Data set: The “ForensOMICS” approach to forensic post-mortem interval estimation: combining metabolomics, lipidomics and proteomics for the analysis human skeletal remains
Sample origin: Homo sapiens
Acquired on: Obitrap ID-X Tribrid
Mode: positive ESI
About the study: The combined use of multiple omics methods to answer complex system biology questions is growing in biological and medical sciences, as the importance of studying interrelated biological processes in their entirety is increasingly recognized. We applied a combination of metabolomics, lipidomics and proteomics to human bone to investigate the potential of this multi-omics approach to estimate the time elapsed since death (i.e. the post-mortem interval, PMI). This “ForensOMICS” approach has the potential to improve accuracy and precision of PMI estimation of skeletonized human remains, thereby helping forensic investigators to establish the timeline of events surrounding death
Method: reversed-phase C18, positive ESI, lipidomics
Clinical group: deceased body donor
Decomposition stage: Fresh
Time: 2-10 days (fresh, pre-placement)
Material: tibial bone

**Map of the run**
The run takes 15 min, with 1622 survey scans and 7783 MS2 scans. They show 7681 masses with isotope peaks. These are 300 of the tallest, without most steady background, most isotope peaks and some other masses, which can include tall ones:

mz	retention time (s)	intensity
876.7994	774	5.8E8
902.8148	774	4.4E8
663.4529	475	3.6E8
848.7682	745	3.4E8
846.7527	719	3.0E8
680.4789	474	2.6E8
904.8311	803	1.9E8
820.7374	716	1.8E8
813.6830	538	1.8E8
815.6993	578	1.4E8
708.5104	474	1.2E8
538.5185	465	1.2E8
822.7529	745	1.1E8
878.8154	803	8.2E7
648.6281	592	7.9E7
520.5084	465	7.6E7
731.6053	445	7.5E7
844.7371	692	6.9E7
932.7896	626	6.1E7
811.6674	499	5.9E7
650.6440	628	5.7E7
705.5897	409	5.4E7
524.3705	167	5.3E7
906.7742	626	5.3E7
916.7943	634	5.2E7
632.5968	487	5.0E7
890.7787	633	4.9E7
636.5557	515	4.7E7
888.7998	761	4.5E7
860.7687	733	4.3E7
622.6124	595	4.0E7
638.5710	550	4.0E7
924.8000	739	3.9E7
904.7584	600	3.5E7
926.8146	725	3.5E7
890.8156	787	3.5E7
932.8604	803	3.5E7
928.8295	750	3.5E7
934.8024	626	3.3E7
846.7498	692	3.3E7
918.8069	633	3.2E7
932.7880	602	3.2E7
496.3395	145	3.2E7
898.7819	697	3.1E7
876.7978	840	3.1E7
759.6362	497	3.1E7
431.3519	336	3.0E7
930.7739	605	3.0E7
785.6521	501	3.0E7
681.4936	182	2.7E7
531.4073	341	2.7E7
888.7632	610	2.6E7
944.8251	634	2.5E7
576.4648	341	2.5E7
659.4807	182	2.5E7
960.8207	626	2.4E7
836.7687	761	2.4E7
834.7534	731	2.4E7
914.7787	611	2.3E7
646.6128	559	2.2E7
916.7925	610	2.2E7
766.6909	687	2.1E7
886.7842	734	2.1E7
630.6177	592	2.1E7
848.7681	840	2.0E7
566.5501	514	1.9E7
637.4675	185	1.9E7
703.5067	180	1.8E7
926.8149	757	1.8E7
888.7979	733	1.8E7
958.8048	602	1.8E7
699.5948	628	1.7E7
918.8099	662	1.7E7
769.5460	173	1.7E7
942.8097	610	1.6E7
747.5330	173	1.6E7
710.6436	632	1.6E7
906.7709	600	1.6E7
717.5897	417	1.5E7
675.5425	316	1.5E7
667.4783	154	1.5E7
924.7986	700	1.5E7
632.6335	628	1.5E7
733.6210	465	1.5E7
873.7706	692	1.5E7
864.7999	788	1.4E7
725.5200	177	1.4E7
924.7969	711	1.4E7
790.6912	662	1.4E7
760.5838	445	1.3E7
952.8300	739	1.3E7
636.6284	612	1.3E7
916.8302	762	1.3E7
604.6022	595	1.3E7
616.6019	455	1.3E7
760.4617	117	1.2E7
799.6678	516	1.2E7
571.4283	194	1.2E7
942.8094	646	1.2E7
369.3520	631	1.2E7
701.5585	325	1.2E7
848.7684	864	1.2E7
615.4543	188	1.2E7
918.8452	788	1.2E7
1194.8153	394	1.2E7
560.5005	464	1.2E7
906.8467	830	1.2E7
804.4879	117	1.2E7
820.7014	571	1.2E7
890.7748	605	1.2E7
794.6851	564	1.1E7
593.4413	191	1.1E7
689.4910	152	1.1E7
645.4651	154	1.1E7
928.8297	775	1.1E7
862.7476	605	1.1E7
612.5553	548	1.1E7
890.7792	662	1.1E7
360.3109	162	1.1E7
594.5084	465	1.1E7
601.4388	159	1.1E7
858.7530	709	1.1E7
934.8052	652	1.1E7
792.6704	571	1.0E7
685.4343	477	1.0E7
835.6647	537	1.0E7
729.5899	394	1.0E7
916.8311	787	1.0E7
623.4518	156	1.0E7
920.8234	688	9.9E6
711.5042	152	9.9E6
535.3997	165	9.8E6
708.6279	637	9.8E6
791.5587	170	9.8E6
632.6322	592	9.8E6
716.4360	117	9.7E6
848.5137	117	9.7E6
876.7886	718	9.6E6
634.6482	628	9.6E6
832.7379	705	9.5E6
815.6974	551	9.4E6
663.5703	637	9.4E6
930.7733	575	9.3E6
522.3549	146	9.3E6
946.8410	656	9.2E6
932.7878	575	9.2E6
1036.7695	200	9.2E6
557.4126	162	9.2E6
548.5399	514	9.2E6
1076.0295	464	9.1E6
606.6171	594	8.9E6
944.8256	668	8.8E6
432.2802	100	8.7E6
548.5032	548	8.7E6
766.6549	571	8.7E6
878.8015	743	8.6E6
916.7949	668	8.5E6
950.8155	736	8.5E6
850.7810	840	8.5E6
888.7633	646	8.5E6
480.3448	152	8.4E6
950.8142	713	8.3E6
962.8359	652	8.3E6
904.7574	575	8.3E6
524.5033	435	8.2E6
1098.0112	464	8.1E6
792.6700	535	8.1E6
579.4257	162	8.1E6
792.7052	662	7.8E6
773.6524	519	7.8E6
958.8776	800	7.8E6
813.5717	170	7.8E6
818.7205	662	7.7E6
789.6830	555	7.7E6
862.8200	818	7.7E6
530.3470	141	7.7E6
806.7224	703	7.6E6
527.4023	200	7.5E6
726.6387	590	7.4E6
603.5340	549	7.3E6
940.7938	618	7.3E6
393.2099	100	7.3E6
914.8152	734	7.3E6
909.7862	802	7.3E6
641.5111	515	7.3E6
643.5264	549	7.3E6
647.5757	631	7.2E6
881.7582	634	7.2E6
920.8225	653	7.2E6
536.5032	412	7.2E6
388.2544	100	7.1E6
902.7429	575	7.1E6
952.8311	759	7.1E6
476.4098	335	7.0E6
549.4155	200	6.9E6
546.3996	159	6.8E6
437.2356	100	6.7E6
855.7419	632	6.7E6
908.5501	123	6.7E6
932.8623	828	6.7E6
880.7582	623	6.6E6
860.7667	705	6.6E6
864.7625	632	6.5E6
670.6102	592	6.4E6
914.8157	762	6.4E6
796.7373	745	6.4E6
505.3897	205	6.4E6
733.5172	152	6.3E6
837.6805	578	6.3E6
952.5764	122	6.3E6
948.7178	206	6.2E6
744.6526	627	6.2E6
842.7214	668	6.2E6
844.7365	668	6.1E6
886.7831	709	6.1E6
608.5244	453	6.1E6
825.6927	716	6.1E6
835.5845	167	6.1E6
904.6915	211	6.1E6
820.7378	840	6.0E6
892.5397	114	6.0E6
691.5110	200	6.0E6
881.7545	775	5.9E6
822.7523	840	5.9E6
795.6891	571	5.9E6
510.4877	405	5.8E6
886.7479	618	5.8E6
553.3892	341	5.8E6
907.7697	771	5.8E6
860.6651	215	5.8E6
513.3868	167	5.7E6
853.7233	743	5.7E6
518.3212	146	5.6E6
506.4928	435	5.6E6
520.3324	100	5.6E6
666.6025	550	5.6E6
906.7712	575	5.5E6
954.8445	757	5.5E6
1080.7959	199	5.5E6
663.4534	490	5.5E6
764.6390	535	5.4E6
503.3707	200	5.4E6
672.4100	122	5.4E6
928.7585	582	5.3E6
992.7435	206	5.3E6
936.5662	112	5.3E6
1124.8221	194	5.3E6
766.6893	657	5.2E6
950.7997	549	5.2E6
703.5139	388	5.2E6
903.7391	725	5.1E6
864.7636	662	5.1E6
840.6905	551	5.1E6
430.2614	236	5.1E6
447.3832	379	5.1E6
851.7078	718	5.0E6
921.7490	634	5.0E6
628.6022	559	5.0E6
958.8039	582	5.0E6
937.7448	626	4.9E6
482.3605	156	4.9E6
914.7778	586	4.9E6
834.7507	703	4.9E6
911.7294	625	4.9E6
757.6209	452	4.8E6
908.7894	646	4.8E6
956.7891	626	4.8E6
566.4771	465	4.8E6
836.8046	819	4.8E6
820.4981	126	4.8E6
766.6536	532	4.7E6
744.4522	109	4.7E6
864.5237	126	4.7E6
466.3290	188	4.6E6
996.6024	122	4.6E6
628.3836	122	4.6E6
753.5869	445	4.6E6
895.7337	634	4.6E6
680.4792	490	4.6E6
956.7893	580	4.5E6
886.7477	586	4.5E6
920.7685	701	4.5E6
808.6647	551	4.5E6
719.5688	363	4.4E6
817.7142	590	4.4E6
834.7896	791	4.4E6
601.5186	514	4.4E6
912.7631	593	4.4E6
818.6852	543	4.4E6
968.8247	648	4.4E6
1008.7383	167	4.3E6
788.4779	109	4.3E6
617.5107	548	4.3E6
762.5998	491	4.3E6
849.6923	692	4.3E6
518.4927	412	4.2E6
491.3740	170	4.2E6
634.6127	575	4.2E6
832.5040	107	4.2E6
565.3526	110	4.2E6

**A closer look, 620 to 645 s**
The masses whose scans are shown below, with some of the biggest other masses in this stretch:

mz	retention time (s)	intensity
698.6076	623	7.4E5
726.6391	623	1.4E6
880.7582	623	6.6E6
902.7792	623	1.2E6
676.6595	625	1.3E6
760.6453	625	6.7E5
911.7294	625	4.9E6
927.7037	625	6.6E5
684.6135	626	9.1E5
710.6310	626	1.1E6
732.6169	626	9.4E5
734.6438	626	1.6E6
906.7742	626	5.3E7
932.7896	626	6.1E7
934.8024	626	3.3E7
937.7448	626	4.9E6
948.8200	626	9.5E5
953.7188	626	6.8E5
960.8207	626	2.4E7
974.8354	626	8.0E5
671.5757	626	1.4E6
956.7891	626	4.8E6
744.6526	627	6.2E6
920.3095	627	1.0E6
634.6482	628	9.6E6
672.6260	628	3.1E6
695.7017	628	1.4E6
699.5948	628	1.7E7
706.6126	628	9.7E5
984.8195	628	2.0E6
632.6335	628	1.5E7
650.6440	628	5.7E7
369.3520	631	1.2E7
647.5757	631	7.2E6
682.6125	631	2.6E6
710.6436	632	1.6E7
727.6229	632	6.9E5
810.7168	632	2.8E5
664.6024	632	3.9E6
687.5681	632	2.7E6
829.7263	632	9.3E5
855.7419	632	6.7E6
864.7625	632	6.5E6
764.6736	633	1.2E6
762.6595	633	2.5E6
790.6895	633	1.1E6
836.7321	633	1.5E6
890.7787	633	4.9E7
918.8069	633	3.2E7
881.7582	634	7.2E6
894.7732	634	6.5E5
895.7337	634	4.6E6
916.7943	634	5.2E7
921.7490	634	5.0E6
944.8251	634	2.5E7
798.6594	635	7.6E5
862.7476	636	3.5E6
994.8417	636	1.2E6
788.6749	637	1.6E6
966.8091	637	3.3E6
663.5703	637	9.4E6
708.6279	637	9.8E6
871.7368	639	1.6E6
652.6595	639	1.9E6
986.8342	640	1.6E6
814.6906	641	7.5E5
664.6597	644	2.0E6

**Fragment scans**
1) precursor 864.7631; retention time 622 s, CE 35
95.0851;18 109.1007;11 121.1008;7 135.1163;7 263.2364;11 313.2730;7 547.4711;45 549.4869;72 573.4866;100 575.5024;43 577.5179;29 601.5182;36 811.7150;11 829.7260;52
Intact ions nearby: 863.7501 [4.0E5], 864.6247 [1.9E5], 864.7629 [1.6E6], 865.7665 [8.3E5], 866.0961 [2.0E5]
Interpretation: The ion is C53H102NO7+.
Fragment ions: 829.7260 = C53H97O6+ (H2O + NH3 lost); 811.7150 = C53H95O5+ (2 H2O + NH3 lost); 577.5179 = C37H69O4+; 575.5024 = C37H67O4+; 549.4869 = C35H65O4+; 547.4711 = C35H63O4+; 313.2730 = C19H37O3+; 263.2364 = C18H31O+; 135.1163 = C10H15+; 121.1008 = C9H13+; 109.1007 = C8H13+; 95.0851 = C7H11+

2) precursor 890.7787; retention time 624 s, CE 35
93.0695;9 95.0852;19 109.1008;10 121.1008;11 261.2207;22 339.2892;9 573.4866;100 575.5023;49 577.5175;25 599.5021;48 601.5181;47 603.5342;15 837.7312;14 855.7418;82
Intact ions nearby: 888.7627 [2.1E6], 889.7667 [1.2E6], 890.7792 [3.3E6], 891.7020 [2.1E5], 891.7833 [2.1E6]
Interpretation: Likely formula C55H100O7 ([M+NH4]+, ion C55H104NO7+).
Fragment ions: 855.7418 = C55H99O6+ (H2O + NH3 lost); 837.7312 = C55H97O5+ (2 H2O + NH3 lost); 603.5342 = C39H71O4+; 601.5181 = C39H69O4+; 577.5175 = C37H69O4+; 575.5023 = C37H67O4+; 573.4866 = C37H65O4+; 339.2892 = C21H39O3+; 261.2207 = C18H29O+; 121.1008 = C9H13+; 109.1008 = C8H13+; 95.0852 = C7H11+; 93.0695 = C7H9+

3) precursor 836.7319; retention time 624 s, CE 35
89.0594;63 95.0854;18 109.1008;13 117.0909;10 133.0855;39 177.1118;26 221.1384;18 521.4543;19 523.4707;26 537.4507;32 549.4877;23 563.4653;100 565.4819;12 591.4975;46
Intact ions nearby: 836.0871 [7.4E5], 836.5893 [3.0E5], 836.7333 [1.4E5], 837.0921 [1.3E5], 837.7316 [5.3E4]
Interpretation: Best ion formula, uncertain: C51H98NO7+. The spectrum may be mixed.
Fragment ions: 591.4975 = C37H67O5+; 565.4819 = C35H65O5+; 563.4653 = C35H63O5+; 549.4877 = C35H65O4+; 537.4507 = C33H61O5+; 523.4707 = C33H63O4+; 521.4543 = C33H61O4+; 117.0909 = C6H13O2+; 109.1008 = C8H13+; 95.0854 = C7H11+

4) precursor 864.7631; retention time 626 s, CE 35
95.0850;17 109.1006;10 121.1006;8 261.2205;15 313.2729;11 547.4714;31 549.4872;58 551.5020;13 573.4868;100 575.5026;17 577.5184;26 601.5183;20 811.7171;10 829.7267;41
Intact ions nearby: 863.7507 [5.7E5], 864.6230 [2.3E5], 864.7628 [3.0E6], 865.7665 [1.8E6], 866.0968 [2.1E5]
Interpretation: The ion is C53H102NO7+.
Fragment ions: 829.7267 = C53H97O6+ (H2O + NH3 lost); 811.7171 = C53H95O5+ (2 H2O + NH3 lost); 577.5184 = C37H69O4+; 575.5026 = C37H67O4+; 551.5020 = C35H67O4+; 549.4872 = C35H65O4+; 547.4714 = C35H63O4+; 313.2729 = C19H37O3+; 261.2205 = C18H29O+; 121.1006 = C9H13+; 109.1006 = C8H13+; 95.0850 = C7H11+

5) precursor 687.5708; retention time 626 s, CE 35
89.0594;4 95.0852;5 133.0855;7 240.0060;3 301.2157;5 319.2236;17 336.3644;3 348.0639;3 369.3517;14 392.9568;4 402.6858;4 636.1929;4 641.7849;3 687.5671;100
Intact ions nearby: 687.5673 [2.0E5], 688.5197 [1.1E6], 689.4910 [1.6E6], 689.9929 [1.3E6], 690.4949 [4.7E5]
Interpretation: Best ion formula, uncertain: C45H76NaO3+. A better scan would help confirm this.
Fragment ions: 687.5671 = precursor; 369.3517 = C27H45+; 319.2236 = C18H32NaO3+; 301.2157 = C20H29O2+; 95.0852 = C7H11+

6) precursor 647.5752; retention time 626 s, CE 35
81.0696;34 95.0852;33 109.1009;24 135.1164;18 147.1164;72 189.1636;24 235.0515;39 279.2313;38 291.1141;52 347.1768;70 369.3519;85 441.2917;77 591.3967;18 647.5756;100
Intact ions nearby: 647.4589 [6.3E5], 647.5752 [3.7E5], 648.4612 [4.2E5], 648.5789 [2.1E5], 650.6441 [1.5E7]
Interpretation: By mass alone: 147.1164 C11H15+, 135.1164 C10H15+, 109.1009 C8H13+, 95.0852 C7H11+, 81.0696 C6H9+. The spectrum may be mixed.

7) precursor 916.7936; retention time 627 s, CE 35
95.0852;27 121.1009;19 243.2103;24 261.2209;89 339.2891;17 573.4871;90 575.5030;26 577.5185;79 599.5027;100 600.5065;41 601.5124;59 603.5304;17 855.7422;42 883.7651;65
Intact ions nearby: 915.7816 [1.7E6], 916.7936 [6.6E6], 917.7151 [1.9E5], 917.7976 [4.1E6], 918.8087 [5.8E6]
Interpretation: Best ion formula, uncertain: C57H106NO7+.
Fragment ions: 855.7422 = C55H99O6+ (C2H7NO lost); 599.5027 = C39H67O4+; 577.5185 = C37H69O4+; 575.5030 = C37H67O4+; 573.4871 = C37H65O4+; 339.2891 = C21H39O3+; 261.2209 = C18H29O+; 243.2103 = C18H27+; 121.1009 = C9H13+; 95.0852 = C7H11+

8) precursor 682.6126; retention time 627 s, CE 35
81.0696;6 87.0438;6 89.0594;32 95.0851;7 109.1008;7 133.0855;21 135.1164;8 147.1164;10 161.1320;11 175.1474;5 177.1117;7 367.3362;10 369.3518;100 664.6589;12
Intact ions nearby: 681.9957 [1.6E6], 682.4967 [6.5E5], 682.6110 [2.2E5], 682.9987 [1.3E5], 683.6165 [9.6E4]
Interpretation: Likely the lipid CE 18:2;O (C45H76O3, [M+NH4]+). The spectrum may be mixed.
Fragment ions: 369.3518 = C27H45+; 367.3362 = C27H43+; 175.1474 = C13H19+; 161.1320 = C12H17+; 147.1164 = C11H15+; 135.1164 = C10H15+; 109.1008 = C8H13+; 95.0851 = C7H11+; 87.0438 = C4H7O2+; 81.0696 = C6H9+

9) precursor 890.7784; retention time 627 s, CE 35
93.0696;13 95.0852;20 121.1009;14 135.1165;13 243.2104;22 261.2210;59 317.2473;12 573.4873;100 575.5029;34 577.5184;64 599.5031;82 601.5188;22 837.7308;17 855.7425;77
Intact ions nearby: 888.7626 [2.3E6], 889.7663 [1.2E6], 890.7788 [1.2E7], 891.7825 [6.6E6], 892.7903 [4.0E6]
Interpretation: Likely formula C55H100O7 ([M+NH4]+, ion C55H104NO7+). Likely class: Glycerolipids.
Fragment ions: 855.7425 = C55H99O6+ (H2O + NH3 lost); 837.7308 = C55H97O5+ (2 H2O + NH3 lost); 601.5188 = C39H69O4+; 577.5184 = C37H69O4+; 575.5029 = C37H67O4+; 573.4873 = C37H65O4+; 317.2473 = C21H33O2+; 261.2210 = C18H29O+; 243.2104 = C18H27+; 135.1165 = C10H15+; 121.1009 = C9H13+; 95.0852 = C7H11+; 93.0696 = C7H9+

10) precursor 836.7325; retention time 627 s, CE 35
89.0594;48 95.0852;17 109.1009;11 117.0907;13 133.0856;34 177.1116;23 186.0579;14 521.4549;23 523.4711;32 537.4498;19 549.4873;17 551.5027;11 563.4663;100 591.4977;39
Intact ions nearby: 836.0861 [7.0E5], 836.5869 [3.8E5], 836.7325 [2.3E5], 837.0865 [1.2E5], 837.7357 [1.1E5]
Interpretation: Best ion formula, uncertain: C51H98NO7+. The spectrum may be mixed.
Fragment ions: 591.4977 = C37H67O5+; 563.4663 = C35H63O5+; 551.5027 = C35H67O4+; 549.4873 = C35H65O4+; 537.4498 = C33H61O5+; 523.4711 = C33H63O4+; 521.4549 = C33H61O4+; 117.0907 = C6H13O2+; 109.1009 = C8H13+; 95.0852 = C7H11+

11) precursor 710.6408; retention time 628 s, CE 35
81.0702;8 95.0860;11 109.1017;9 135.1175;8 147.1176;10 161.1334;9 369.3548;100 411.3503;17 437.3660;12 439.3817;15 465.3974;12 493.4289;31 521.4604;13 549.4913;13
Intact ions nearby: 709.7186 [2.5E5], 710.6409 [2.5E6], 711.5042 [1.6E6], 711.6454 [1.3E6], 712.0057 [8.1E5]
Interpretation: Best ion formula, uncertain: C47H84NO3+. A better scan would help confirm this.

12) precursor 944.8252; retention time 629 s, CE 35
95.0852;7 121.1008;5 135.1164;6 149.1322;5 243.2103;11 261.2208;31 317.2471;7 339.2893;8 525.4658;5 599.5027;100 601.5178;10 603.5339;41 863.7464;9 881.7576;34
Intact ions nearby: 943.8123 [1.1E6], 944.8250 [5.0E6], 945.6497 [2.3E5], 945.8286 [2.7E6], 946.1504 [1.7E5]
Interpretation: Likely formula C59H106O7 ([M+NH4]+, ion C59H110NO7+).
Fragment ions: 881.7576 = C57H101O6+; 863.7464 = C57H99O5+; 603.5339 = C39H71O4+; 601.5178 = C39H69O4+; 599.5027 = C39H67O4+; 525.4658 = C36H61O2+; 339.2893 = C21H39O3+; 317.2471 = C21H33O2+; 261.2208 = C18H29O+; 243.2103 = C18H27+; 149.1322 = C11H17+; 135.1164 = C10H15+; 121.1008 = C9H13+; 95.0852 = C7H11+

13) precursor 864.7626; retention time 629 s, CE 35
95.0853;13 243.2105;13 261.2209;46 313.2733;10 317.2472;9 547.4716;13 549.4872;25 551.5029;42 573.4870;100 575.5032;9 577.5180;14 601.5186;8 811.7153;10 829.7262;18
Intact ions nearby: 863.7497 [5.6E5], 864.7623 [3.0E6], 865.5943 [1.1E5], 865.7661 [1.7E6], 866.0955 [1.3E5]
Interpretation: The ion is C53H102NO7+.
Fragment ions: 829.7262 = C53H97O6+ (H2O + NH3 lost); 811.7153 = C53H95O5+ (2 H2O + NH3 lost); 577.5180 = C37H69O4+; 575.5032 = C37H67O4+; 551.5029 = C35H67O4+; 549.4872 = C35H65O4+; 547.4716 = C35H63O4+; 317.2472 = C21H33O2+; 313.2733 = C19H37O3+; 261.2209 = C18H29O+; 243.2105 = C18H27+; 95.0853 = C7H11+

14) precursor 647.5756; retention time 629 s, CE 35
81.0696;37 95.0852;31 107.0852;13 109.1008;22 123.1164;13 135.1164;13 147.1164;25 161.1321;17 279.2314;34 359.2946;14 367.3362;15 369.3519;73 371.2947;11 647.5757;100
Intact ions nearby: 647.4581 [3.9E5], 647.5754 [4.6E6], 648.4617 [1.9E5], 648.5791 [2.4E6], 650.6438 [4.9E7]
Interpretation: Elutes with scan 8, and the two masses fit one molecule, C45H76O3, as [M+NH4]+ there and [M+H-H2O]+ here. The ion is then C45H75O2+.
Fragment ions: 647.5757 = precursor; 371.2947 = C25H39O2+; 369.3519 = C27H45+; 367.3362 = C27H43+; 359.2946 = C24H39O2+; 279.2314 = C18H31O2+; 161.1321 = C12H17+; 147.1164 = C11H15+; 135.1164 = C10H15+; 123.1164 = C9H15+; 109.1008 = C8H13+; 107.0852 = C8H11+; 95.0852 = C7H11+; 81.0696 = C6H9+

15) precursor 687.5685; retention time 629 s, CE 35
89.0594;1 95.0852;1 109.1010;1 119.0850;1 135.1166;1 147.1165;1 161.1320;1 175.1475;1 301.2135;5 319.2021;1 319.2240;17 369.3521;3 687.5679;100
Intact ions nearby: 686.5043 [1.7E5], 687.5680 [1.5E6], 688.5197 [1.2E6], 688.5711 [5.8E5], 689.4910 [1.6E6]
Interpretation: Appears at about the same time as scan 8, and together they fit one molecule, C45H76O3, as [M+NH4]+ there and [M+Na]+ here. The ion is then C45H76NaO3+.
Fragment ions: 687.5679 = precursor; 319.2240 = C18H32NaO3+; 301.2135 = C18H30NaO2+; 161.1320 = C12H17+; 147.1165 = C11H15+; 135.1166 = C10H15+; 95.0852 = C7H11+

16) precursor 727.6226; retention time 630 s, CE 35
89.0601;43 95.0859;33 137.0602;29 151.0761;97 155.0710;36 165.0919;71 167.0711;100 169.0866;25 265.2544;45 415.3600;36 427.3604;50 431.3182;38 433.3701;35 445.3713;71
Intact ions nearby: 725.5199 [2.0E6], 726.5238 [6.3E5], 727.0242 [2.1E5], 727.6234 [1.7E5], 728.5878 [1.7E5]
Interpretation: By mass alone: 89.0601 C4H9O2+. Commonly read as 89.0601 (polyethylene glycol unit), though other structures fit. The spectrum may be mixed.

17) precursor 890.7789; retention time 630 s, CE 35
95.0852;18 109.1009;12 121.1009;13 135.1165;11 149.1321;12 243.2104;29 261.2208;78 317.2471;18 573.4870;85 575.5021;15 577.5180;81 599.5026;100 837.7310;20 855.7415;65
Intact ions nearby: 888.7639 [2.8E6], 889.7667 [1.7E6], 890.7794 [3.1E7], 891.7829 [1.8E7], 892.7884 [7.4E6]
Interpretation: The ion is C55H104NO7+.
Fragment ions: 855.7415 = C55H99O6+ (H2O + NH3 lost); 837.7310 = C55H97O5+ (2 H2O + NH3 lost); 577.5180 = C37H69O4+; 575.5021 = C37H67O4+; 573.4870 = C37H65O4+; 317.2471 = C21H33O2+; 261.2208 = C18H29O+; 243.2104 = C18H27+; 149.1321 = C11H17+; 135.1165 = C10H15+; 121.1009 = C9H13+; 109.1009 = C8H13+; 95.0852 = C7H11+

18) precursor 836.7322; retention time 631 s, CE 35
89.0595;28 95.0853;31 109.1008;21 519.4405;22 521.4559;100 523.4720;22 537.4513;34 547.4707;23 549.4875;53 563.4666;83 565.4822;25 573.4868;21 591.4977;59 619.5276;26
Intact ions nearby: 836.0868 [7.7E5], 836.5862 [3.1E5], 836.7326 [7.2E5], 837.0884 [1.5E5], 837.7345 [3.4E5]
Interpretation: Best ion formula, uncertain: C51H98NO7+. The spectrum may be mixed.
Fragment ions: 619.5276 = C39H71O5+; 591.4977 = C37H67O5+; 565.4822 = C35H65O5+; 563.4666 = C35H63O5+; 549.4875 = C35H65O4+; 547.4707 = C35H63O4+; 537.4513 = C33H61O5+; 523.4720 = C33H63O4+; 521.4559 = C33H61O4+; 519.4405 = C33H59O4+; 109.1008 = C8H13+; 95.0853 = C7H11+

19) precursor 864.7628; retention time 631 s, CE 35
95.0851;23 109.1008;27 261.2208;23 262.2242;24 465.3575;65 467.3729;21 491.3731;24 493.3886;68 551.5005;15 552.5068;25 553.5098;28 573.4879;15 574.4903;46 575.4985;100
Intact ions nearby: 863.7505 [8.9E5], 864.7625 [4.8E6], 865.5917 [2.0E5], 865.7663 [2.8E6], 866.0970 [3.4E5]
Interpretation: Best ion formula, uncertain: C53H102NO7+.
Fragment ions: 551.5005 = C35H67O4+; 493.3886 = C30H53O5+; 467.3729 = C28H51O5+; 465.3575 = C28H49O5+; 261.2208 = C18H29O+; 109.1008 = C8H13+; 95.0851 = C7H11+

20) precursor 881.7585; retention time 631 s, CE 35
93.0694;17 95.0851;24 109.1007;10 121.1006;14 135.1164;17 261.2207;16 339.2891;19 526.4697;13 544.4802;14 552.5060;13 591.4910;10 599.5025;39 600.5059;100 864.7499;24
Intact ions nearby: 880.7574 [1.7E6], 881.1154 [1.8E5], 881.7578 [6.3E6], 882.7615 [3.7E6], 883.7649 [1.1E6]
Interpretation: Comes out with scan 12, whose fragments include this mass, so it may be a piece formed before the scan. From this scan alone: The ion is C57H101O6+.

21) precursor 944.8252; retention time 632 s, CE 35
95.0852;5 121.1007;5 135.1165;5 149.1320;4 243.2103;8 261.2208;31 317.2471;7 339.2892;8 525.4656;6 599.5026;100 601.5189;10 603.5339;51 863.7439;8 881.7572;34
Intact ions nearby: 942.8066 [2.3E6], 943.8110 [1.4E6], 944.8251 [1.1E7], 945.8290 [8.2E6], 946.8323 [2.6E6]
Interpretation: Likely formula C59H106O7 ([M+NH4]+, ion C59H110NO7+). Likely class: Glycerolipids.
Fragment ions: 881.7572 = C57H101O6+; 863.7439 = C57H99O5+; 603.5339 = C39H71O4+; 601.5189 = C39H69O4+; 599.5026 = C39H67O4+; 525.4656 = C36H61O2+; 339.2892 = C21H39O3+; 317.2471 = C21H33O2+; 261.2208 = C18H29O+; 243.2103 = C18H27+; 149.1320 = C11H17+; 135.1165 = C10H15+; 121.1007 = C9H13+; 95.0852 = C7H11+

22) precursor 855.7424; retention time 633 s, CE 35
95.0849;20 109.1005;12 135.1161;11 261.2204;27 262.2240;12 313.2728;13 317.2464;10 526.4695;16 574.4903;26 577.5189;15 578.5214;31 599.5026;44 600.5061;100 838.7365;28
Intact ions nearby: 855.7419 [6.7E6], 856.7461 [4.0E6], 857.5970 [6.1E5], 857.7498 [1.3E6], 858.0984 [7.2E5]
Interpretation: Appears at about the same time as scan 2, and together they fit one molecule, C55H100O7, as [M+NH4]+ there and [M+H-H2O]+ here. The ion is then C55H99O6+.
Fragment ions: 838.7365 = C55H98O5+•; 599.5026 = C39H67O4+; 577.5189 = C37H69O4+; 317.2464 = C21H33O2+; 313.2728 = C19H37O3+; 261.2204 = C18H29O+; 135.1161 = C10H15+; 109.1005 = C8H13+; 95.0849 = C7H11+

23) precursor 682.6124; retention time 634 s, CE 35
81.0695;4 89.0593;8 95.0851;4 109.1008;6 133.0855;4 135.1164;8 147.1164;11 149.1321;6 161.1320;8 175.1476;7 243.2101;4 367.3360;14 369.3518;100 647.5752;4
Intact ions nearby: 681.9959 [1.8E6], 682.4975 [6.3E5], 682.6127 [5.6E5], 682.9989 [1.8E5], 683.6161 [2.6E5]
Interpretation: Likely the lipid CE 18:2;O (C45H76O3, [M+NH4]+). The spectrum may be mixed.
Fragment ions: 369.3518 = C27H45+; 367.3360 = C27H43+; 175.1476 = C13H19+; 161.1320 = C12H17+; 149.1321 = C11H17+; 147.1164 = C11H15+; 135.1164 = C10H15+; 109.1008 = C8H13+; 95.0851 = C7H11+; 81.0695 = C6H9+

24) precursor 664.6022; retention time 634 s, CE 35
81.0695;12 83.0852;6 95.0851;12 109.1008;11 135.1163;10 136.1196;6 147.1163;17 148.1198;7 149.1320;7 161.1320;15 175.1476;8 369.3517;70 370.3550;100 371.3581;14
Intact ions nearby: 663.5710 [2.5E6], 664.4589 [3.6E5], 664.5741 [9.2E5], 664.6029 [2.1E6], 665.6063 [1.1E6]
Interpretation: CE 18:3, C45H74O2, [M+NH4]+; cholesteryl ester by its class-specific fragments. Double-bond position and branching are not determined.
Fragment ions: 369.3517 = C27H45+; 175.1476 = C13H19+; 161.1320 = C12H17+; 149.1320 = C11H17+; 147.1163 = C11H15+; 135.1163 = C10H15+; 109.1008 = C8H13+; 95.0851 = C7H11+; 83.0852 = C6H11+; 81.0695 = C6H9+

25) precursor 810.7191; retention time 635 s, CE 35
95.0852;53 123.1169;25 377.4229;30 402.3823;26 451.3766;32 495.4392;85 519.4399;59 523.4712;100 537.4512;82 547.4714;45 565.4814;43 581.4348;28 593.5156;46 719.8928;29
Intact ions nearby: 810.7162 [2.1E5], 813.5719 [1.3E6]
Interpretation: Best ion formula, uncertain: C49H96NO7+.
Fragment ions: 565.4814 = C35H65O5+; 537.4512 = C33H61O5+; 523.4712 = C33H63O4+; 495.4392 = C31H59O4+; 451.3766 = C28H51O4+; 123.1169 = C9H15+; 95.0852 = C7H11+

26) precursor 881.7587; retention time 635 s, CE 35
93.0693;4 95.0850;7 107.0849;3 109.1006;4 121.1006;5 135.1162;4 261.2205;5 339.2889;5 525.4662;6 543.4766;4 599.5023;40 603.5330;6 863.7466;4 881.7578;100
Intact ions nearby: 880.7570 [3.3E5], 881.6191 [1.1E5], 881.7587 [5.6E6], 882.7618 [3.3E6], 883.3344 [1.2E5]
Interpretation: Elutes with scan 12, whose fragments include this mass, so it may be a piece broken off in the ion source. From this scan alone: Likely formula C57H100O6 ([M+H]+, ion C57H101O6+).
Fragment ions: 881.7578 = precursor; 863.7466 = C57H99O5+ (H2O lost); 603.5330 = C39H71O4+; 599.5023 = C39H67O4+; 543.4766 = C36H63O3+; 525.4662 = C36H61O2+; 339.2889 = C21H39O3+; 261.2205 = C18H29O+; 135.1162 = C10H15+; 121.1006 = C9H13+; 109.1006 = C8H13+; 107.0849 = C8H11+; 95.0850 = C7H11+; 93.0693 = C7H9+

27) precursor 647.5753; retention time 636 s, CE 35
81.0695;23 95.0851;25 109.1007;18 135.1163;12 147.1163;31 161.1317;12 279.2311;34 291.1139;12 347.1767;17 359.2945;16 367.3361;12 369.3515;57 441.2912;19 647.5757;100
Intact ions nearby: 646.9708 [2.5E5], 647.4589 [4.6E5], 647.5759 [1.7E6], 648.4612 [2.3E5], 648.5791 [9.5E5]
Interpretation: Comes out with scan 8, and the two masses fit one molecule, C45H76O3, as [M+NH4]+ there and [M+H-H2O]+ here. Going by this scan only: Tentatively the lipid CE 18:3 (C45H74O2, [M+H]+).
Fragment ions: 647.5757 = precursor; 369.3515 = C27H45+; 367.3361 = C27H43+; 359.2945 = C24H39O2+; 279.2311 = C18H31O2+; 161.1317 = C12H17+; 147.1163 = C11H15+; 135.1163 = C10H15+; 109.1007 = C8H13+; 95.0851 = C7H11+; 81.0695 = C6H9+

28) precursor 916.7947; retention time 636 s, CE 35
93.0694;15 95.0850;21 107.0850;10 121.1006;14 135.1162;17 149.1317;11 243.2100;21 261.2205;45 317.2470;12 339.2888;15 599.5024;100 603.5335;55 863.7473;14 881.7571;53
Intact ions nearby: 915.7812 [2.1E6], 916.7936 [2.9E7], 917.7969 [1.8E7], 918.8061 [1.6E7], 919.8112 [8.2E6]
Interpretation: C57H102O7, [M+NH4]+: TG 54:4;O or an isomer (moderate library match). Sum composition; the individual chains are not resolved.
Fragment ions: 881.7571 = C57H101O6+ (H2O + NH3 lost); 863.7473 = C57H99O5+ (2 H2O + NH3 lost); 603.5335 = C39H71O4+; 599.5024 = C39H67O4+; 339.2888 = C21H39O3+; 317.2470 = C21H33O2+; 261.2205 = C18H29O+; 243.2100 = C18H27+; 149.1317 = C11H17+; 135.1162 = C10H15+; 121.1006 = C9H13+

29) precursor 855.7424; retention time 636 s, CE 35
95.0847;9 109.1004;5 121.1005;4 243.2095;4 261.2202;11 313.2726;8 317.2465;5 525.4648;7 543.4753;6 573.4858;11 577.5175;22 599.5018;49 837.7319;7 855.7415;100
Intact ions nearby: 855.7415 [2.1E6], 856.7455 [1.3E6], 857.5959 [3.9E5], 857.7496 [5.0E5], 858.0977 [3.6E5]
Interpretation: This mass peaks at the same time as that of scan 2, and the two masses fit one molecule, C55H100O7, as [M+NH4]+ there and [M+H-H2O]+ here. That would make the ion C55H99O6+.
Fragment ions: 855.7415 = precursor; 837.7319 = C55H97O5+ (H2O lost); 599.5018 = C39H67O4+; 577.5175 = C37H69O4+; 573.4858 = C37H65O4+; 543.4753 = C36H63O3+; 525.4648 = C36H61O2+; 317.2465 = C21H33O2+; 313.2726 = C19H37O3+; 261.2202 = C18H29O+; 243.2095 = C18H27+; 121.1005 = C9H13+; 109.1004 = C8H13+; 95.0847 = C7H11+

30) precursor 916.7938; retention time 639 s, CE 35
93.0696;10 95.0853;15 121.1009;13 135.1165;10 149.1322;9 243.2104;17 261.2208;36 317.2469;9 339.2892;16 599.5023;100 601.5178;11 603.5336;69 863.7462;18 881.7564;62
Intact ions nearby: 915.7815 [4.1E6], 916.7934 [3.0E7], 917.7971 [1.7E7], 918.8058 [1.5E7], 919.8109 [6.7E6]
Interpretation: Level 3: C57H102O7 | [M+NH4]+ | TG 54:4;O or isomer.
Fragment ions: 881.7564 = C57H101O6+ (H2O + NH3 lost); 863.7462 = C57H99O5+ (2 H2O + NH3 lost); 603.5336 = C39H71O4+; 601.5178 = C39H69O4+; 599.5023 = C39H67O4+; 339.2892 = C21H39O3+; 317.2469 = C21H33O2+; 261.2208 = C18H29O+; 243.2104 = C18H27+; 149.1322 = C11H17+; 135.1165 = C10H15+

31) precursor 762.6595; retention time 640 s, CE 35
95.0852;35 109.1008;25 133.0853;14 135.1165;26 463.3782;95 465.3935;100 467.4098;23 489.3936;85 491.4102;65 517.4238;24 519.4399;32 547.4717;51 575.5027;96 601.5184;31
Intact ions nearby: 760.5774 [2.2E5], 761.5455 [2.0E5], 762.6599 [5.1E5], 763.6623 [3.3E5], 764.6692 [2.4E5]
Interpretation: The ion is C47H88NO6+. Likely class: Glycerolipids.
Fragment ions: 601.5184 = C39H69O4+; 575.5027 = C37H67O4+; 547.4717 = C35H63O4+; 519.4399 = C33H59O4+; 517.4238 = C33H57O4+; 489.3936 = C31H53O4+; 467.4098 = C29H55O4+; 465.3935 = C29H53O4+; 463.3782 = C29H51O4+; 135.1165 = C10H15+; 109.1008 = C8H13+; 95.0852 = C7H11+

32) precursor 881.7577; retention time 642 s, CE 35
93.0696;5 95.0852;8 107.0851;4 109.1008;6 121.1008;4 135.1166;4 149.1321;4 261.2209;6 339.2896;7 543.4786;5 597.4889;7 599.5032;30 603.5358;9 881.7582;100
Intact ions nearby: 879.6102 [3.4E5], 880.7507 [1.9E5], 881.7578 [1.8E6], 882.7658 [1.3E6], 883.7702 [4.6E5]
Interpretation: Elutes with scan 28, and together they fit one molecule, C57H102O7, as [M+NH4]+ there and [M+H-H2O]+ here. So this ion is probably C57H101O6+.
Fragment ions: 881.7582 = precursor; 599.5032 = C39H67O4+; 339.2896 = C21H39O3+; 261.2209 = C18H29O+; 149.1321 = C11H17+; 135.1166 = C10H15+; 121.1008 = C9H13+; 109.1008 = C8H13+; 107.0851 = C8H11+; 95.0852 = C7H11+; 93.0696 = C7H9+

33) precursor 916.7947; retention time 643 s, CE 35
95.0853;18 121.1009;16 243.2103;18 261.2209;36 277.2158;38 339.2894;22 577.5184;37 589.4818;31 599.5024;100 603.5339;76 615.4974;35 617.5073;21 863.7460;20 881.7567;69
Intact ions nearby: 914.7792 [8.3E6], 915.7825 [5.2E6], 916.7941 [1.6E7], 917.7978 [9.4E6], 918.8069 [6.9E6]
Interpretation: C57H102O7, [M+NH4]+: TG 54:4;O or an isomer (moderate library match).
Fragment ions: 881.7567 = C57H101O6+ (H2O + NH3 lost); 863.7460 = C57H99O5+ (2 H2O + NH3 lost); 603.5339 = C39H71O4+; 599.5024 = C39H67O4+; 589.4818 = C37H65O5+; 339.2894 = C21H39O3+; 261.2209 = C18H29O+; 243.2103 = C18H27+

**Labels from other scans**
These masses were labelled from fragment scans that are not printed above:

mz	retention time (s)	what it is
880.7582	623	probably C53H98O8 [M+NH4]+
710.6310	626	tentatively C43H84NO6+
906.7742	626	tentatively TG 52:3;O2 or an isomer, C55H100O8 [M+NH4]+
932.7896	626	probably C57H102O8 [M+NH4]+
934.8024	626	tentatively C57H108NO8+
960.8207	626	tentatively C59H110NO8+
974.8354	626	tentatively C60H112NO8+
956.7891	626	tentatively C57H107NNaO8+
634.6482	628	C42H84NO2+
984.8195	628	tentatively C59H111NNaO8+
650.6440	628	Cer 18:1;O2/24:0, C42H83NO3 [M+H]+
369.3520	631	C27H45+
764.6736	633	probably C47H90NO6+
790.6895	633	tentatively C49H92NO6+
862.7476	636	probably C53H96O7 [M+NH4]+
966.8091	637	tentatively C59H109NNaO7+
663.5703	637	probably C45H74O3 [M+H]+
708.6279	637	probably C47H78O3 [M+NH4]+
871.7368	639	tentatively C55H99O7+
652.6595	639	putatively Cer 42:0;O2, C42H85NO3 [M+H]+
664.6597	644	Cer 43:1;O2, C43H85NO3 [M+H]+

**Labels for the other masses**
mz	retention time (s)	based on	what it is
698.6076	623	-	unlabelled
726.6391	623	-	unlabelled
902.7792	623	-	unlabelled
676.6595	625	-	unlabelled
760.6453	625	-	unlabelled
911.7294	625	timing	probably [M+Na]+ of the molecule that gives 906.7742 (tentatively TG 52:3;O2 or an isomer)
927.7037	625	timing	probably [M+K]+ of the molecule that gives 906.7742 (tentatively TG 52:3;O2 or an isomer)
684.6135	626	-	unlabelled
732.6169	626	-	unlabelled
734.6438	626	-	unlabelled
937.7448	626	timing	probably [M+Na]+ of the molecule that gives 932.7896 (C57H102O8)
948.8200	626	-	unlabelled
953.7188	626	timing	probably [M+K]+ of the molecule that gives 932.7896 (C57H102O8)
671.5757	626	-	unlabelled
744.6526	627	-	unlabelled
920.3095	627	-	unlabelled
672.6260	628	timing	probably [M+Na]+ of the molecule that gives 650.6440 (Cer 18:1;O2/24:0)
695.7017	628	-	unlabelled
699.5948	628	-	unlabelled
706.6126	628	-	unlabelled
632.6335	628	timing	probably [M+H-H2O]+ of the molecule that gives 650.6440 (Cer 18:1;O2/24:0)
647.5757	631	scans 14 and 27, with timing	probably [M+H]+ of the molecule that gives 664.6024 (CE 18:3)
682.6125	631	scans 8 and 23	likely CE 18:2;O, C45H76O3 [M+NH4]+ (the spectrum may be mixed)
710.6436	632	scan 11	tentatively C47H84NO3+
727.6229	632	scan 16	unlabelled
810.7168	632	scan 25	tentatively C49H96NO7+
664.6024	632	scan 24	CE 18:3, C45H74O2 [M+NH4]+
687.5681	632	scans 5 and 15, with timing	probably [M+Na]+ of the molecule that gives 682.6125 (likely CE 18:2;O)
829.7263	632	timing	probably an in-source fragment of the molecule that gives 864.7625 (C53H102NO7+)
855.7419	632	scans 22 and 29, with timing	C55H99O6+, probably an in-source fragment of the molecule that gives 916.7943 (tentatively TG 54:4;O or an isomer)
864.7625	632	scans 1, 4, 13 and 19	C53H102NO7+
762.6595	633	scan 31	C47H88NO6+
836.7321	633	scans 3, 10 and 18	tentatively C51H98NO7+ (the spectrum may be mixed)
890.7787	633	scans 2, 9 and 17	probably C55H100O7 [M+NH4]+
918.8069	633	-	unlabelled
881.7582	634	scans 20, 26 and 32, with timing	probably [M+H-H2O]+ of the molecule that gives 916.7943 (tentatively TG 54:4;O or an isomer)
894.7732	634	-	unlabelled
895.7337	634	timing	probably [M+Na]+ of the molecule that gives 890.7787 (C55H100O7)
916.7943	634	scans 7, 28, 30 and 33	tentatively TG 54:4;O or an isomer, C57H102O7 [M+NH4]+
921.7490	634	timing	probably [M+Na]+ of the molecule that gives 916.7943 (tentatively TG 54:4;O or an isomer)
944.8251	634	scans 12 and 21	probably C59H106O7 [M+NH4]+
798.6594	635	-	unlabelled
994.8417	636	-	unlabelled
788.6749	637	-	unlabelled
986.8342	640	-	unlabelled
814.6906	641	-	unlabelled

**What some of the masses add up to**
- At 626 s, 3 masses probably come from one molecule, tentatively TG 52:3;O2 or an isomer (C55H100O8): 906.7742 [M+NH4]+, 911.7294 [M+Na]+ and 927.7037 [M+K]+.
- At 626 s, 3 masses probably come from one molecule, C57H102O8: 932.7896 [M+NH4]+, 937.7448 [M+Na]+ and 953.7188 [M+K]+.
- At 628 s, 3 masses probably come from one molecule, Cer 18:1;O2/24:0 (C42H83NO3): 650.6440 [M+H]+, 672.6260 [M+Na]+ and 632.6335 [M+H-H2O]+.
- At 631 s, 2 masses probably come from one molecule, likely CE 18:2;O (C45H76O3): 682.6125 [M+NH4]+ and 687.5681 [M+Na]+.
- At 632 s, 2 masses probably come from one molecule, CE 18:3 (C45H74O2): 664.6024 [M+NH4]+ and 647.5757 [M+H]+.
- At 633 s, 2 masses probably come from one molecule, C55H100O7: 890.7787 [M+NH4]+ and 895.7337 [M+Na]+.
- At 634 s, 4 masses probably come from one molecule, tentatively TG 54:4;O or an isomer (C57H102O7): 916.7943 [M+NH4]+, 921.7490 [M+Na]+, 881.7582 [M+H-H2O]+ and 855.7419 fragment.